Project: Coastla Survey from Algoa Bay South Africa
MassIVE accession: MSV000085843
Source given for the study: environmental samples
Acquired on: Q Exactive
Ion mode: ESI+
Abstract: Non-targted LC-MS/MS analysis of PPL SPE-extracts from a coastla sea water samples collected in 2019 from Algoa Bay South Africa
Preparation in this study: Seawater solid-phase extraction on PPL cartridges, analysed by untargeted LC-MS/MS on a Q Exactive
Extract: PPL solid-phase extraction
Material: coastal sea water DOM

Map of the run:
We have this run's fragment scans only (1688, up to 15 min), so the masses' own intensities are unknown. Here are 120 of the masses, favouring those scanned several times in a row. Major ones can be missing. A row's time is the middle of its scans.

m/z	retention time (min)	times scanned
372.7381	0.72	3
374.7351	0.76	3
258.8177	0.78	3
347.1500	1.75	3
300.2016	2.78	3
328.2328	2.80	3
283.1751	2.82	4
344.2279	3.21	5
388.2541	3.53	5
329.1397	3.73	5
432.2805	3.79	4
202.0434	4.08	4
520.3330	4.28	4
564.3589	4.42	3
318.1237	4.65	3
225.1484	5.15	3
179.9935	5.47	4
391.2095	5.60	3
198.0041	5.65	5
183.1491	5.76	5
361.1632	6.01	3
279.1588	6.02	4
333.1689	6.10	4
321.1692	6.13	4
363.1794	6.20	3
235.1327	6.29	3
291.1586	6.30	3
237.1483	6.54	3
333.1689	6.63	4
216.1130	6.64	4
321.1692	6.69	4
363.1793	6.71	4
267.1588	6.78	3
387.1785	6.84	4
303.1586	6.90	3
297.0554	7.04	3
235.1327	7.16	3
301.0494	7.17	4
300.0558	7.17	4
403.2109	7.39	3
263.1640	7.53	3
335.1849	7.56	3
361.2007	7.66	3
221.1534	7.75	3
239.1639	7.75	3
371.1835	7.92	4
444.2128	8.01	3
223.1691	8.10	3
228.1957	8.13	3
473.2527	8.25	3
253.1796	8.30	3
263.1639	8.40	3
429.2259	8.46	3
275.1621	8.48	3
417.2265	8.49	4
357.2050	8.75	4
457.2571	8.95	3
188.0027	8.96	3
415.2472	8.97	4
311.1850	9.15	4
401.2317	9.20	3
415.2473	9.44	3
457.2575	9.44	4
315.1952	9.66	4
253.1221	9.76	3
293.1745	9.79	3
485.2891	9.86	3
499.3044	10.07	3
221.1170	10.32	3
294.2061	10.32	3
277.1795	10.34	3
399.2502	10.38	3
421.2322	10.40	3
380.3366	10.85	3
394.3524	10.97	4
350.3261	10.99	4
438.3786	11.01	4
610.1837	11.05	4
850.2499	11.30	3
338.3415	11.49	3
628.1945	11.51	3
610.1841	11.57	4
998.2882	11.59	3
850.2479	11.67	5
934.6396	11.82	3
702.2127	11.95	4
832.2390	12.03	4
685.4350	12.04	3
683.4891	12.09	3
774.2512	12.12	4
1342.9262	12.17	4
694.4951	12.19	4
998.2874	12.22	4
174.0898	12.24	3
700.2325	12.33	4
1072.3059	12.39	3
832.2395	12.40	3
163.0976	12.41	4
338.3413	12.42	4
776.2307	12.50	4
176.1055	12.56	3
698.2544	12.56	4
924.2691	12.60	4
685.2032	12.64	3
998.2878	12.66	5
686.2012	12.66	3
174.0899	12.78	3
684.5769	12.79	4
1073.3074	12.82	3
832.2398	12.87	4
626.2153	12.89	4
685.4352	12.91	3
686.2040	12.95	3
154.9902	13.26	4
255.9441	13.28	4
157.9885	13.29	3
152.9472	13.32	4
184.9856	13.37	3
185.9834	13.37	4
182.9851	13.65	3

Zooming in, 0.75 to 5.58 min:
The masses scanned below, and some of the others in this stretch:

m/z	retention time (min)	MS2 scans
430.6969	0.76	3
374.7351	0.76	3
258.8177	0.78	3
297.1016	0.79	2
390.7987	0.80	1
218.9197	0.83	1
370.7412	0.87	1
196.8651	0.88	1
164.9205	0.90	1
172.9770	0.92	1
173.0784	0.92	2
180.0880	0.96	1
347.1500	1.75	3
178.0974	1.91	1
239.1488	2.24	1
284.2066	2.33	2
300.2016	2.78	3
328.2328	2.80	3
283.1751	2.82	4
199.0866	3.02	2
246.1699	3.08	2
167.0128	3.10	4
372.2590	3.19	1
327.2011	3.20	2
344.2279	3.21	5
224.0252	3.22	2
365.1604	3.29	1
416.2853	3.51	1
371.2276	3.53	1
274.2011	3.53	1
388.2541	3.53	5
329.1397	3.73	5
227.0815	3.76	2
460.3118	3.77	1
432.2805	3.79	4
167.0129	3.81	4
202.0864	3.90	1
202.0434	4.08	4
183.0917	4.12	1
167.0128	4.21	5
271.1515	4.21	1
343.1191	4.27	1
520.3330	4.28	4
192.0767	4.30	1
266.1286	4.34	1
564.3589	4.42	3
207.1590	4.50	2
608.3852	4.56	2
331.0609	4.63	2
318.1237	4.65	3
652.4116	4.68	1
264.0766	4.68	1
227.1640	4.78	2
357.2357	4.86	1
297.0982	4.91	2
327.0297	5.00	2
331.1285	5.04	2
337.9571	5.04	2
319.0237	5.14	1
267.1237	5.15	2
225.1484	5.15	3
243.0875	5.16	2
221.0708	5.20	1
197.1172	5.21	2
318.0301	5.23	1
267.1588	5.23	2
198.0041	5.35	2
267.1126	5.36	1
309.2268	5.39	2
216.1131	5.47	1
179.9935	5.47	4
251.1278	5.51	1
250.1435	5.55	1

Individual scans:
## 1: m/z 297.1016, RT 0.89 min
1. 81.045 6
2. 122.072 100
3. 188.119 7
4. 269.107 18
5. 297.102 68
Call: Tentative composition C12H17N4O3S+. Confidence 0.78.
Assigned peaks: m/z 81.045 C4H5N2+; m/z 122.072 C6H8N3+; m/z 188.119 C11H14N3+; m/z 269.107 C11H17N4O2S+ (loss of CO); m/z 297.102 C12H17N4O3S+ precursor

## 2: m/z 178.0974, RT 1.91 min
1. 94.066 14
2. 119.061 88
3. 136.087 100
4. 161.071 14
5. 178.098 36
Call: Ion C9H12N3O+, likely [M+H]+ of C9H11N3O; structure open. Confidence 0.93.
Assigned peaks: m/z 94.066 C6H8N+ (loss of C3H4N2O); m/z 119.061 C7H7N2+ (loss of C2H5NO); m/z 136.087 C7H10N3+ (loss of C2H2O); m/z 161.071 C9H9N2O+ (loss of NH3); m/z 178.098 C9H12N3O+ precursor

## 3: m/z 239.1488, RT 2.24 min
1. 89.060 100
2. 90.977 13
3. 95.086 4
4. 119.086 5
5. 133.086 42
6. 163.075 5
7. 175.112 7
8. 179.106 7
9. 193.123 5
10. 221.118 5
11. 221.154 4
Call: Ion formula C10H23O6+; adduct and structure open. Possibly formed in the source. Confidence 1.00.
Assigned peaks: m/z 89.060 C4H9O2+; m/z 95.086 C7H11+; m/z 119.086 C9H11+

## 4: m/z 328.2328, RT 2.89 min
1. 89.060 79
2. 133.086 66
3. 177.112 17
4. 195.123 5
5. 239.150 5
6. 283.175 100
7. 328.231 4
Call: Tentatively CCOCCOCCOCCOCCOCCOCCO (C14H30O7, [M+NH4]+). Confidence 0.63. Class: Organooxygen compounds.
Structure candidates for C14H30O7 [M+NH4]+, most likely first: CCOCCOCCOCCOCCOCCOCCO (63%); something else (37%)
Assigned peaks: m/z 89.060 C4H9O2+; m/z 177.112 C8H17O4+; m/z 195.123 C8H19O5+; m/z 239.150 C10H23O6+ (loss of C4H11NO); m/z 283.175 C12H27O7+ (loss of C2H7N); m/z 328.231 C14H34NO7+ precursor

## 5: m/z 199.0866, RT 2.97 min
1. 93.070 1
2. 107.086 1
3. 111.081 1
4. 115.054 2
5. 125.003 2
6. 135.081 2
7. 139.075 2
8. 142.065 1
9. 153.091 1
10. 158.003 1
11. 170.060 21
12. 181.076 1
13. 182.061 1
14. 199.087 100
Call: Tentative composition C12H11N2O+. Confidence 0.64.
Assigned peaks: m/z 115.054 C9H7+ (loss of C3H4N2O); m/z 142.065 C10H8N+ (loss of C2H3NO); m/z 170.060 C11H8NO+ (loss of CH3N); m/z 181.076 C12H9N2+ (loss of H2O); m/z 182.061 C12H8NO+ (loss of NH3); m/z 199.087 C12H11N2O+ precursor

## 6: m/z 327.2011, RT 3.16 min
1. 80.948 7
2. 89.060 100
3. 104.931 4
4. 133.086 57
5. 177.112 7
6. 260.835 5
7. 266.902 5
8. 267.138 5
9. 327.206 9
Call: C14H30O8, seen as [M+H]+; assigned to heptaethylene glycol, OCCOCCOCCOCCOCCOCCOCCO. Confidence 0.96.
Structure candidates for C14H30O8 [M+H]+, most likely first: heptaethylene glycol, OCCOCCOCCOCCOCCOCCOCCO (96%); something else (4%)
Assigned peaks: m/z 89.060 C4H9O2+; m/z 177.112 C8H17O4+; m/z 327.206 C14H31O8+ precursor

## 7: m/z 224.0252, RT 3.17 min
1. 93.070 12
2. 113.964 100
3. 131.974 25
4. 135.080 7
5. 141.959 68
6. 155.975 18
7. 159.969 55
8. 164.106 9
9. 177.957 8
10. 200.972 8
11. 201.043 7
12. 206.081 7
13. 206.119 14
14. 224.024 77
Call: Reads as inorganic or metal-containing ion. Confidence 0.80.

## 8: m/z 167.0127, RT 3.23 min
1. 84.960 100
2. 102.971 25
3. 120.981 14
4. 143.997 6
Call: Reads as inorganic or metal-containing ion. Confidence 0.80.

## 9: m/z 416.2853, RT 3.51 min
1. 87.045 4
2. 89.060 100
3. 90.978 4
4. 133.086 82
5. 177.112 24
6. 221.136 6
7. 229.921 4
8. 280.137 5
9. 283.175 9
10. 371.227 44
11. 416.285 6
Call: Ion C18H42NO9+, likely [M+NH4]+ of C18H38O9; structure open. Confidence 0.83.
Structure candidates for C18H38O9 [M+NH4]+, most likely first: 3,6,9,12,15,18,21,24-octaoxahexacosan-1-ol, CCOCCOCCOCCOCCOCCOCCOCCOCCO (41%); something else (59%)
Assigned peaks: m/z 87.045 C4H7O2+; m/z 89.060 C4H9O2+; m/z 177.112 C8H17O4+; m/z 416.285 C18H42NO9+ precursor

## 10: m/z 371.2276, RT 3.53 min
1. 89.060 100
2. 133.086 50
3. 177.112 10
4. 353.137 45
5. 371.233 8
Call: [M+H]+ of C16H34O9, probably Octaethylene glycol, OCCOCCOCCOCCOCCOCCOCCOCCO. Confidence 0.89.
Structure candidates for C16H34O9 [M+H]+, most likely first: Octaethylene glycol, OCCOCCOCCOCCOCCOCCOCCOCCO (89%); something else (11%)
Assigned peaks: m/z 89.060 C4H9O2+; m/z 177.112 C8H17O4+

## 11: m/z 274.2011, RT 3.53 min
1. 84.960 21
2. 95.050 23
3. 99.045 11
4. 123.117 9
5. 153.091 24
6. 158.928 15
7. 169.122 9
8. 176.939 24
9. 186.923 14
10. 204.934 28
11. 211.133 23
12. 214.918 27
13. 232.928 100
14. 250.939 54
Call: Tentative composition C14H28NO4+. A better scan would help confirm this.

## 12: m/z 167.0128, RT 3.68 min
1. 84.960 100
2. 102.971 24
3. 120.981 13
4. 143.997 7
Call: Reads as inorganic or metal-containing ion. Confidence 0.80.

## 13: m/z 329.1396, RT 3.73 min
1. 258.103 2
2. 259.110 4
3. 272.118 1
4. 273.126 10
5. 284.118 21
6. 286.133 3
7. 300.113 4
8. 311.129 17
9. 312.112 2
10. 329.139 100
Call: Ion C20H17N4O+, likely [M+H]+ of C20H16N4O; structure open. Confidence 0.93.
Structure candidates for C20H16N4O [M+H]+, most likely first: O=C1NCCCc2[nH]c3c(ccc4cnc(-c5cccnc5)cc43)c21 (6%); O=C1NCCc2c(-c3[nH]c4cccc5c4c3CN5)[nH]c3cccc1c23 (in silico) (5%); Cn1ncc2c1CCc1c-2c2c(c3c1[nH]c1ccccc13)CNC2=O (4%); something else (85%)
Assigned peaks: m/z 258.103 C17H12N3+ (loss of C3H5NO); m/z 272.118 C18H14N3+ (loss of C2H3NO); m/z 273.126 C18H15N3+•; m/z 284.118 C19H14N3+ (loss of CH3NO); m/z 311.129 C20H15N4+ (loss of H2O); m/z 329.139 C20H17N4O+ precursor

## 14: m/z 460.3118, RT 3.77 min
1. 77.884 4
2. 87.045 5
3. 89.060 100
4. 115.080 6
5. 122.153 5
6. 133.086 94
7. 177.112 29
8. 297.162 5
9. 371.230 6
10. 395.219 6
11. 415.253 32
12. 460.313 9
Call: Tentatively PEG-10EO, CCOCCOCCOCCOCCOCCOCCOCCOCCOCCO (C20H42O10, [M+NH4]+). Confidence 0.53.
Structure candidates for C20H42O10 [M+NH4]+, most likely first: PEG-10EO, CCOCCOCCOCCOCCOCCOCCOCCOCCOCCO (53%); something else (47%)
Assigned peaks: m/z 87.045 C4H7O2+; m/z 89.060 C4H9O2+; m/z 177.112 C8H17O4+; m/z 371.230 C16H35O9+ (loss of C4H11NO); m/z 460.313 C20H46NO10+ precursor

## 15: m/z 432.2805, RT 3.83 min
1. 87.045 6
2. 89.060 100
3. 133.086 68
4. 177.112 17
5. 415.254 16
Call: [M+NH4]+ of C18H38O10, probably Nonaethylene glycol, OCCOCCOCCOCCOCCOCCOCCOCCOCCO. Confidence 0.88.
Structure candidates for C18H38O10 [M+NH4]+, most likely first: Nonaethylene glycol, OCCOCCOCCOCCOCCOCCOCCOCCOCCO (88%); something else (12%)
Assigned peaks: m/z 87.045 C4H7O2+; m/z 89.060 C4H9O2+; m/z 177.112 C8H17O4+; m/z 415.254 C18H39O10+ (loss of NH3)

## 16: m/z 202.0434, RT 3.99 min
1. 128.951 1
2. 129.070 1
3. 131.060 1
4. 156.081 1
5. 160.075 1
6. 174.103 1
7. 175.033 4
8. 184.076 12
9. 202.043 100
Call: Precursor loses HCN to 175.033. Small ions: 129.070 C10H9+.

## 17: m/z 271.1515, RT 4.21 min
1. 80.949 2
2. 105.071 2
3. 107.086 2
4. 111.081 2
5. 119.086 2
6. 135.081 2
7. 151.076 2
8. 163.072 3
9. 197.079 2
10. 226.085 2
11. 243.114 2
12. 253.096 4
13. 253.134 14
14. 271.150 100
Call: Small ions: 119.086 C9H11+, 107.086 C8H11+.

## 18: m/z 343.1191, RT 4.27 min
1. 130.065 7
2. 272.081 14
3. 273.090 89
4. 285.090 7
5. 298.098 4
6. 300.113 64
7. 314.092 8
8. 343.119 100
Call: Ion C20H15N4O2+, likely [M+H]+ of C20H14N4O2; structure open. Confidence 0.94.
Assigned peaks: m/z 130.065 C9H8N+; m/z 273.090 C17H11N3O+•; m/z 298.098 C19H12N3O+ (loss of CH3NO); m/z 300.113 C19H14N3O+ (loss of HNCO); m/z 343.119 C20H15N4O2+ precursor

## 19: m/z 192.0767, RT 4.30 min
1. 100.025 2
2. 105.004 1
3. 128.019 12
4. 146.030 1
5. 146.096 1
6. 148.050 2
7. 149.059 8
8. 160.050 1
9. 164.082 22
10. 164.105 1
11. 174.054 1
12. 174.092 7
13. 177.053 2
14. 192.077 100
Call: Tentative composition C9H10N3O2+. This spectrum alone may not be enough to confirm it. Confidence 0.84.
Assigned peaks: m/z 148.050 C7H6N3O+ (loss of C2H4O); m/z 149.059 C7H7N3O+•; m/z 164.082 C8H10N3O+ (loss of CO); m/z 177.053 C8H7N3O2+•; m/z 192.077 C9H10N3O2+ precursor

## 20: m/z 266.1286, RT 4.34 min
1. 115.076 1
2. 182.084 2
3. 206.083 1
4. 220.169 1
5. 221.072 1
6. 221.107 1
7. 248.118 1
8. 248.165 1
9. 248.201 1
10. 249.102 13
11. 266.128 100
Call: Ion C16H16N3O+, likely [M+H]+ of C16H15N3O; structure open.

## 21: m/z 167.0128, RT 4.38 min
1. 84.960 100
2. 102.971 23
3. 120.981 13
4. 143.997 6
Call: Reads as inorganic or metal-containing ion. Confidence 0.80.

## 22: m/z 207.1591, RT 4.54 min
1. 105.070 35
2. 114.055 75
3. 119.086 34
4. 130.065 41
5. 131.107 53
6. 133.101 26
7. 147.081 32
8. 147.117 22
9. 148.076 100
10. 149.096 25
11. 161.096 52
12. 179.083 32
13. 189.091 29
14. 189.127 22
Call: Ion formula C10H23O4+; adduct and structure open. A better scan would help confirm this. Some main peaks are unassigned, so the spectrum may be mixed.

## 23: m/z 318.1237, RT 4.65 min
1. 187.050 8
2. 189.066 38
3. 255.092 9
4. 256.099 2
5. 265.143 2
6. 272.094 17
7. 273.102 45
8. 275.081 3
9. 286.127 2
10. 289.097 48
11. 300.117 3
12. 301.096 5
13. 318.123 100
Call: Ion formula C19H16N3O2+; adduct and structure open.

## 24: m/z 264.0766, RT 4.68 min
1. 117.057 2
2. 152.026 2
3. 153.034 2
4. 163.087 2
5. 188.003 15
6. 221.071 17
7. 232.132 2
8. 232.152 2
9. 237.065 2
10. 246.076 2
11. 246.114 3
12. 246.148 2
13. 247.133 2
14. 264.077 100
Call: Precursor loses HNCO to 221.071.

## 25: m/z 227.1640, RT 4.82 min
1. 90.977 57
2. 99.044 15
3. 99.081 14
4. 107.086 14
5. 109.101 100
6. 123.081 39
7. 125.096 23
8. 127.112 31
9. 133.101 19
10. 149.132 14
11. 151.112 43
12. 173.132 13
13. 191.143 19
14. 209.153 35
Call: Ion C13H23O3+, likely [M+H]+ of C13H22O3; structure open. Confidence 0.89.
Structure candidates for C13H22O3 [M+H]+, most likely first: 6,6-dimethyl-2,5,10-undecanetrione, CC(=O)CCCC(C)(C)C(=O)CCC(C)=O (19%); something else (81%)
Assigned peaks: m/z 99.044 C5H7O2+; m/z 99.081 C6H11O+; m/z 107.086 C8H11+; m/z 109.101 C8H13+; m/z 123.081 C8H11O+; m/z 125.096 C8H13O+; m/z 127.112 C8H15O+; m/z 149.132 C11H17+ (loss of C2H6O3); m/z 151.112 C10H15O+ (loss of C3H8O2); m/z 173.132 C13H17+ (loss of 3 H2O); m/z 191.143 C13H19O+ (loss of 2 H2O); m/z 209.153 C13H21O2+ (loss of H2O)

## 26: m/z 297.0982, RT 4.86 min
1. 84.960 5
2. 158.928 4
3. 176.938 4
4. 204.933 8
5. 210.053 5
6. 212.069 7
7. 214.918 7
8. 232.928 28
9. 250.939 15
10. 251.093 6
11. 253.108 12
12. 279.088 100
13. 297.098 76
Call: Ion C15H13N4O3+, likely [M+H]+ of C15H12N4O3; structure open. Confidence 0.96.
Structure candidates for C15H12N4O3 [M+H]+, most likely first: 4-Carboxynevirapine, O=C1Nc2c(C(=O)O)ccnc2N(C2CC2)c2ncccc21 (47%); something else (53%)
Assigned peaks: m/z 251.093 C14H11N4O+ (loss of CH2O2); m/z 253.108 C14H13N4O+ (loss of CO2); m/z 279.088 C15H11N4O2+ (loss of H2O); m/z 297.098 C15H13N4O3+ precursor

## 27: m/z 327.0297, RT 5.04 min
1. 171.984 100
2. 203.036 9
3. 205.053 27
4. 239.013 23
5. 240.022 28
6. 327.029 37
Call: Ion C14H13Cl2N2O3+, likely [M+H]+ of C14H12Cl2N2O3; structure open. Confidence 0.84.
Assigned peaks: m/z 171.984 C8H6Cl2+•; m/z 205.053 C11H10ClN2+; m/z 239.013 C11H9Cl2N2+ (loss of C3H4O3); m/z 240.022 C14H7ClNO+; m/z 327.029 C14H13Cl2N2O3+ precursor

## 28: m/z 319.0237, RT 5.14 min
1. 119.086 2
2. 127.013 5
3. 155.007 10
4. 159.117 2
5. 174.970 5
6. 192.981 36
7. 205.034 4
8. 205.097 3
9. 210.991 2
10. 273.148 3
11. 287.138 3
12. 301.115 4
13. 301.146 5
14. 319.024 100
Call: Unknown.

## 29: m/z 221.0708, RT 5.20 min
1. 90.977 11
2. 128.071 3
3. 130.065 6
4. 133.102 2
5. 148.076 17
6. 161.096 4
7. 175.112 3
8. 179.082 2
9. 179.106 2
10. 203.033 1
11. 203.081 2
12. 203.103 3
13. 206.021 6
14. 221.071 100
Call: Small ions: 128.071 C6H10NO2+.

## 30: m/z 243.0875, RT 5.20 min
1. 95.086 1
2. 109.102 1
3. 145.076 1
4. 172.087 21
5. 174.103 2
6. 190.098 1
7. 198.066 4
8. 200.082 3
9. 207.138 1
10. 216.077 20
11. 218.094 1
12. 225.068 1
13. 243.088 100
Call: [M+H]+ of lumichrome (C12H10N4O2); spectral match. Oc1nc(O)nc2nc3cc(C)c(C)cc3nc12.
Assigned peaks: m/z 172.087 C10H10N3+ (loss of C2HNO2); m/z 198.066 C11H8N3O+ (loss of CH3NO); m/z 200.082 C11H10N3O+ (loss of HNCO); m/z 216.077 C11H10N3O2+ (loss of HCN); m/z 243.088 C12H11N4O2+ precursor

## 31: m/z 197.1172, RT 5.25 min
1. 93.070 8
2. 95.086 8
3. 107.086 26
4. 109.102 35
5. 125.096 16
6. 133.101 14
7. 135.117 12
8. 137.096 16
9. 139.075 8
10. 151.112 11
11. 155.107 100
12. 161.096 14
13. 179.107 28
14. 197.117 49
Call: Ion formula C11H17O3+; adduct and structure open. Confidence 1.00.
Assigned peaks: m/z 93.070 C7H9+; m/z 95.086 C7H11+; m/z 107.086 C8H11+ (loss of C3H6O3); m/z 109.102 C8H13+ (loss of C3H4O3); m/z 125.096 C8H13O+ (loss of C3H4O2); m/z 135.117 C10H15+ (loss of CH2O3); m/z 137.096 C9H13O+ (loss of C2H4O2); m/z 139.075 C8H11O2+ (loss of C3H6O); m/z 151.112 C10H15O+ (loss of CH2O2); m/z 155.107 C9H15O2+ (loss of C2H2O); m/z 161.096 C11H13O+ (loss of 2 H2O); m/z 179.107 C11H15O2+ (loss of H2O); m/z 197.117 C11H17O3+ precursor

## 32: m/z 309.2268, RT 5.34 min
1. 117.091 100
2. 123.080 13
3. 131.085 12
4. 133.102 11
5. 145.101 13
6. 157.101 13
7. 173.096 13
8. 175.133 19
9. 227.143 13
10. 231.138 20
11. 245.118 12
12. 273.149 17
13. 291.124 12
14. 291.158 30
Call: Ion C15H33O6+, likely [M+H]+ of C15H32O6; structure open. Confidence 0.95.
Assigned peaks: m/z 117.091 C6H13O2+; m/z 123.080 C8H11O+; m/z 131.085 C10H11+; m/z 157.101 C12H13+; m/z 175.133 C9H19O3+

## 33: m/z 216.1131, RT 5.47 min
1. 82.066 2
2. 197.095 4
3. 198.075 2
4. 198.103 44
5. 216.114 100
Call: Ion C12H14N3O+, likely [M+H]+ of C12H13N3O; structure open. Confidence 0.94.
Structure candidates for C12H13N3O [M+H]+, most likely first: 1-phenyl-2-(pyrimidin-2-ylamino)ethanol, OC(CNc1ncccn1)c1ccccc1 (34%); something else (66%)
Assigned peaks: m/z 82.066 C5H8N+; m/z 198.103 C12H12N3+ (loss of H2O); m/z 216.114 C12H14N3O+ precursor

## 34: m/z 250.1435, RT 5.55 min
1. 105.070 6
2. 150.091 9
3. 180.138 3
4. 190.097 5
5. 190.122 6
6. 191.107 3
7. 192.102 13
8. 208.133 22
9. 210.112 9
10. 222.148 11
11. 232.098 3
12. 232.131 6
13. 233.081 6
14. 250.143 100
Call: Ion formula C14H20NO3+; adduct and structure open. Confidence 0.98.
Assigned peaks: m/z 105.070 C8H9+; m/z 150.091 C9H12NO+; m/z 180.138 C11H18NO+ (loss of C3H2O2); m/z 191.107 C12H15O2+ (loss of C2H5NO); m/z 192.102 C11H14NO2+ (loss of C3H6O); m/z 208.133 C12H18NO2+ (loss of C2H2O); m/z 210.112 C11H16NO3+ (loss of C3H4); m/z 250.143 C14H20NO3+ precursor

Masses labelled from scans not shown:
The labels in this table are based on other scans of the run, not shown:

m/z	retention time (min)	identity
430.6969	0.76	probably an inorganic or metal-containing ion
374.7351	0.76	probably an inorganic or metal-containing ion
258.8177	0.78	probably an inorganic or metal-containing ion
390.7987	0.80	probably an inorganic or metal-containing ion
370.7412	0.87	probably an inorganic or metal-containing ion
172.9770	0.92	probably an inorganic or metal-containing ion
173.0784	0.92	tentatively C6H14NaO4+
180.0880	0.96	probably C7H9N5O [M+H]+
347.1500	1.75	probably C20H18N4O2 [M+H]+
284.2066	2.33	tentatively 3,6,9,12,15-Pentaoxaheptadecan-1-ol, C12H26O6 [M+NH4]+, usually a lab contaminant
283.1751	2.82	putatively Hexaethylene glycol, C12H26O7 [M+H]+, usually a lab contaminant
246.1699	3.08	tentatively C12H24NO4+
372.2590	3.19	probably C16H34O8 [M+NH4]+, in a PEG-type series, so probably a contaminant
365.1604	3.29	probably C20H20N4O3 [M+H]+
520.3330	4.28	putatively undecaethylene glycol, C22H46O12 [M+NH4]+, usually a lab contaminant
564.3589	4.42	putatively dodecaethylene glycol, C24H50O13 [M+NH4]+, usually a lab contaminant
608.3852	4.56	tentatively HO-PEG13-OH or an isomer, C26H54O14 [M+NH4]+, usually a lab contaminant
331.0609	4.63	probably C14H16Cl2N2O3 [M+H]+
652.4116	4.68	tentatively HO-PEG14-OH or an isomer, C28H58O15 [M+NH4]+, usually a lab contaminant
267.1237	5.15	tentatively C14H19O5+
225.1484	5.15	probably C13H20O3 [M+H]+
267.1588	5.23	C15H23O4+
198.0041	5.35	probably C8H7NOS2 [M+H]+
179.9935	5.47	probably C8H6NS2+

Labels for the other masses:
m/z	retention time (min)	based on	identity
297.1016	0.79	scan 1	tentatively C12H17N4O3S+
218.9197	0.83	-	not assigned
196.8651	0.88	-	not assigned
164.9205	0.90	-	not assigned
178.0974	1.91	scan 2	probably C9H11N3O [M+H]+
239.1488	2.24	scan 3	C10H23O6+
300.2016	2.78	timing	probably [M+NH4]+ of the molecule that gives 283.1751 (putatively Hexaethylene glycol), usually a lab contaminant
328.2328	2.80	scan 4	tentatively CCOCCOCCOCCOCCOCCOCCO, C14H30O7 [M+NH4]+, usually a lab contaminant
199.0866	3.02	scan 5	tentatively C12H11N2O+
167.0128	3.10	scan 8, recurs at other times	probably an inorganic or metal-containing ion (perhaps background, or a peak's tail)
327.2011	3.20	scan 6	heptaethylene glycol, C14H30O8 [M+H]+, usually a lab contaminant
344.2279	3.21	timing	probably [M+NH4]+ of the molecule that gives 327.2011 (heptaethylene glycol), usually a lab contaminant
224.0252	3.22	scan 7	probably an inorganic or metal-containing ion
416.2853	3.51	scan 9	probably C18H38O9 [M+NH4]+, in a PEG-type series, so probably a contaminant
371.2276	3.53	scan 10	likely Octaethylene glycol, C16H34O9 [M+H]+, usually a lab contaminant
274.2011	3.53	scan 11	tentatively C14H28NO4+
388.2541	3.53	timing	probably [M+NH4]+ of the molecule that gives 371.2276 (likely Octaethylene glycol), usually a lab contaminant
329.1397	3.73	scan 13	probably C20H16N4O [M+H]+
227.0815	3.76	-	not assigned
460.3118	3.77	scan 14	tentatively PEG-10EO, C20H42O10 [M+NH4]+, usually a lab contaminant
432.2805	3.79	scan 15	likely Nonaethylene glycol, C18H38O10 [M+NH4]+, usually a lab contaminant
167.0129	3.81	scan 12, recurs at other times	probably an inorganic or metal-containing ion (perhaps background, or a peak's tail)
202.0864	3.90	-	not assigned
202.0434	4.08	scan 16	not assigned
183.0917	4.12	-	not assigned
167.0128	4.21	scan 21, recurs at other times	probably an inorganic or metal-containing ion (perhaps background, or a peak's tail)
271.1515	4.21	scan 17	not assigned
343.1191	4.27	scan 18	probably C20H14N4O2 [M+H]+
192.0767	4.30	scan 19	tentatively C9H10N3O2+
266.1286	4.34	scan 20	probably C16H15N3O [M+H]+
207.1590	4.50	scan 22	probably C10H23O4+ (the spectrum may be mixed)
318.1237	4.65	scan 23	probably C19H16N3O2+
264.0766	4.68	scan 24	not assigned
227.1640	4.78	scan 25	probably C13H22O3 [M+H]+
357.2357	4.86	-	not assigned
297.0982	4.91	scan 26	probably C15H12N4O3 [M+H]+
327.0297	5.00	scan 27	probably C14H12Cl2N2O3 [M+H]+
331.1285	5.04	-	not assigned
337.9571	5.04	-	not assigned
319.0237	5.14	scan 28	not assigned
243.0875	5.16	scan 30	putatively lumichrome, C12H10N4O2 [M+H]+
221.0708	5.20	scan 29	not assigned
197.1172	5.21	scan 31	C11H17O3+
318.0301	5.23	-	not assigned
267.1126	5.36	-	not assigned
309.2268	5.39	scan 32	probably C15H32O6 [M+H]+
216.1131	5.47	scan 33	probably C12H13N3O [M+H]+
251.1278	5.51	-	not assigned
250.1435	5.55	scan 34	C14H20NO3+

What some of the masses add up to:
- At 2.82 min, 2 masses probably come from one molecule, putatively Hexaethylene glycol (C12H26O7), usually a lab contaminant: 283.1751 [M+H]+ and 300.2016 [M+NH4]+.
- At 3.20 min, 2 masses probably come from one molecule, heptaethylene glycol (C14H30O8), usually a lab contaminant: 327.2011 [M+H]+ and 344.2279 [M+NH4]+.
- At 3.53 min, 2 masses probably come from one molecule, likely Octaethylene glycol (C16H34O9), usually a lab contaminant: 371.2276 [M+H]+ and 388.2541 [M+NH4]+.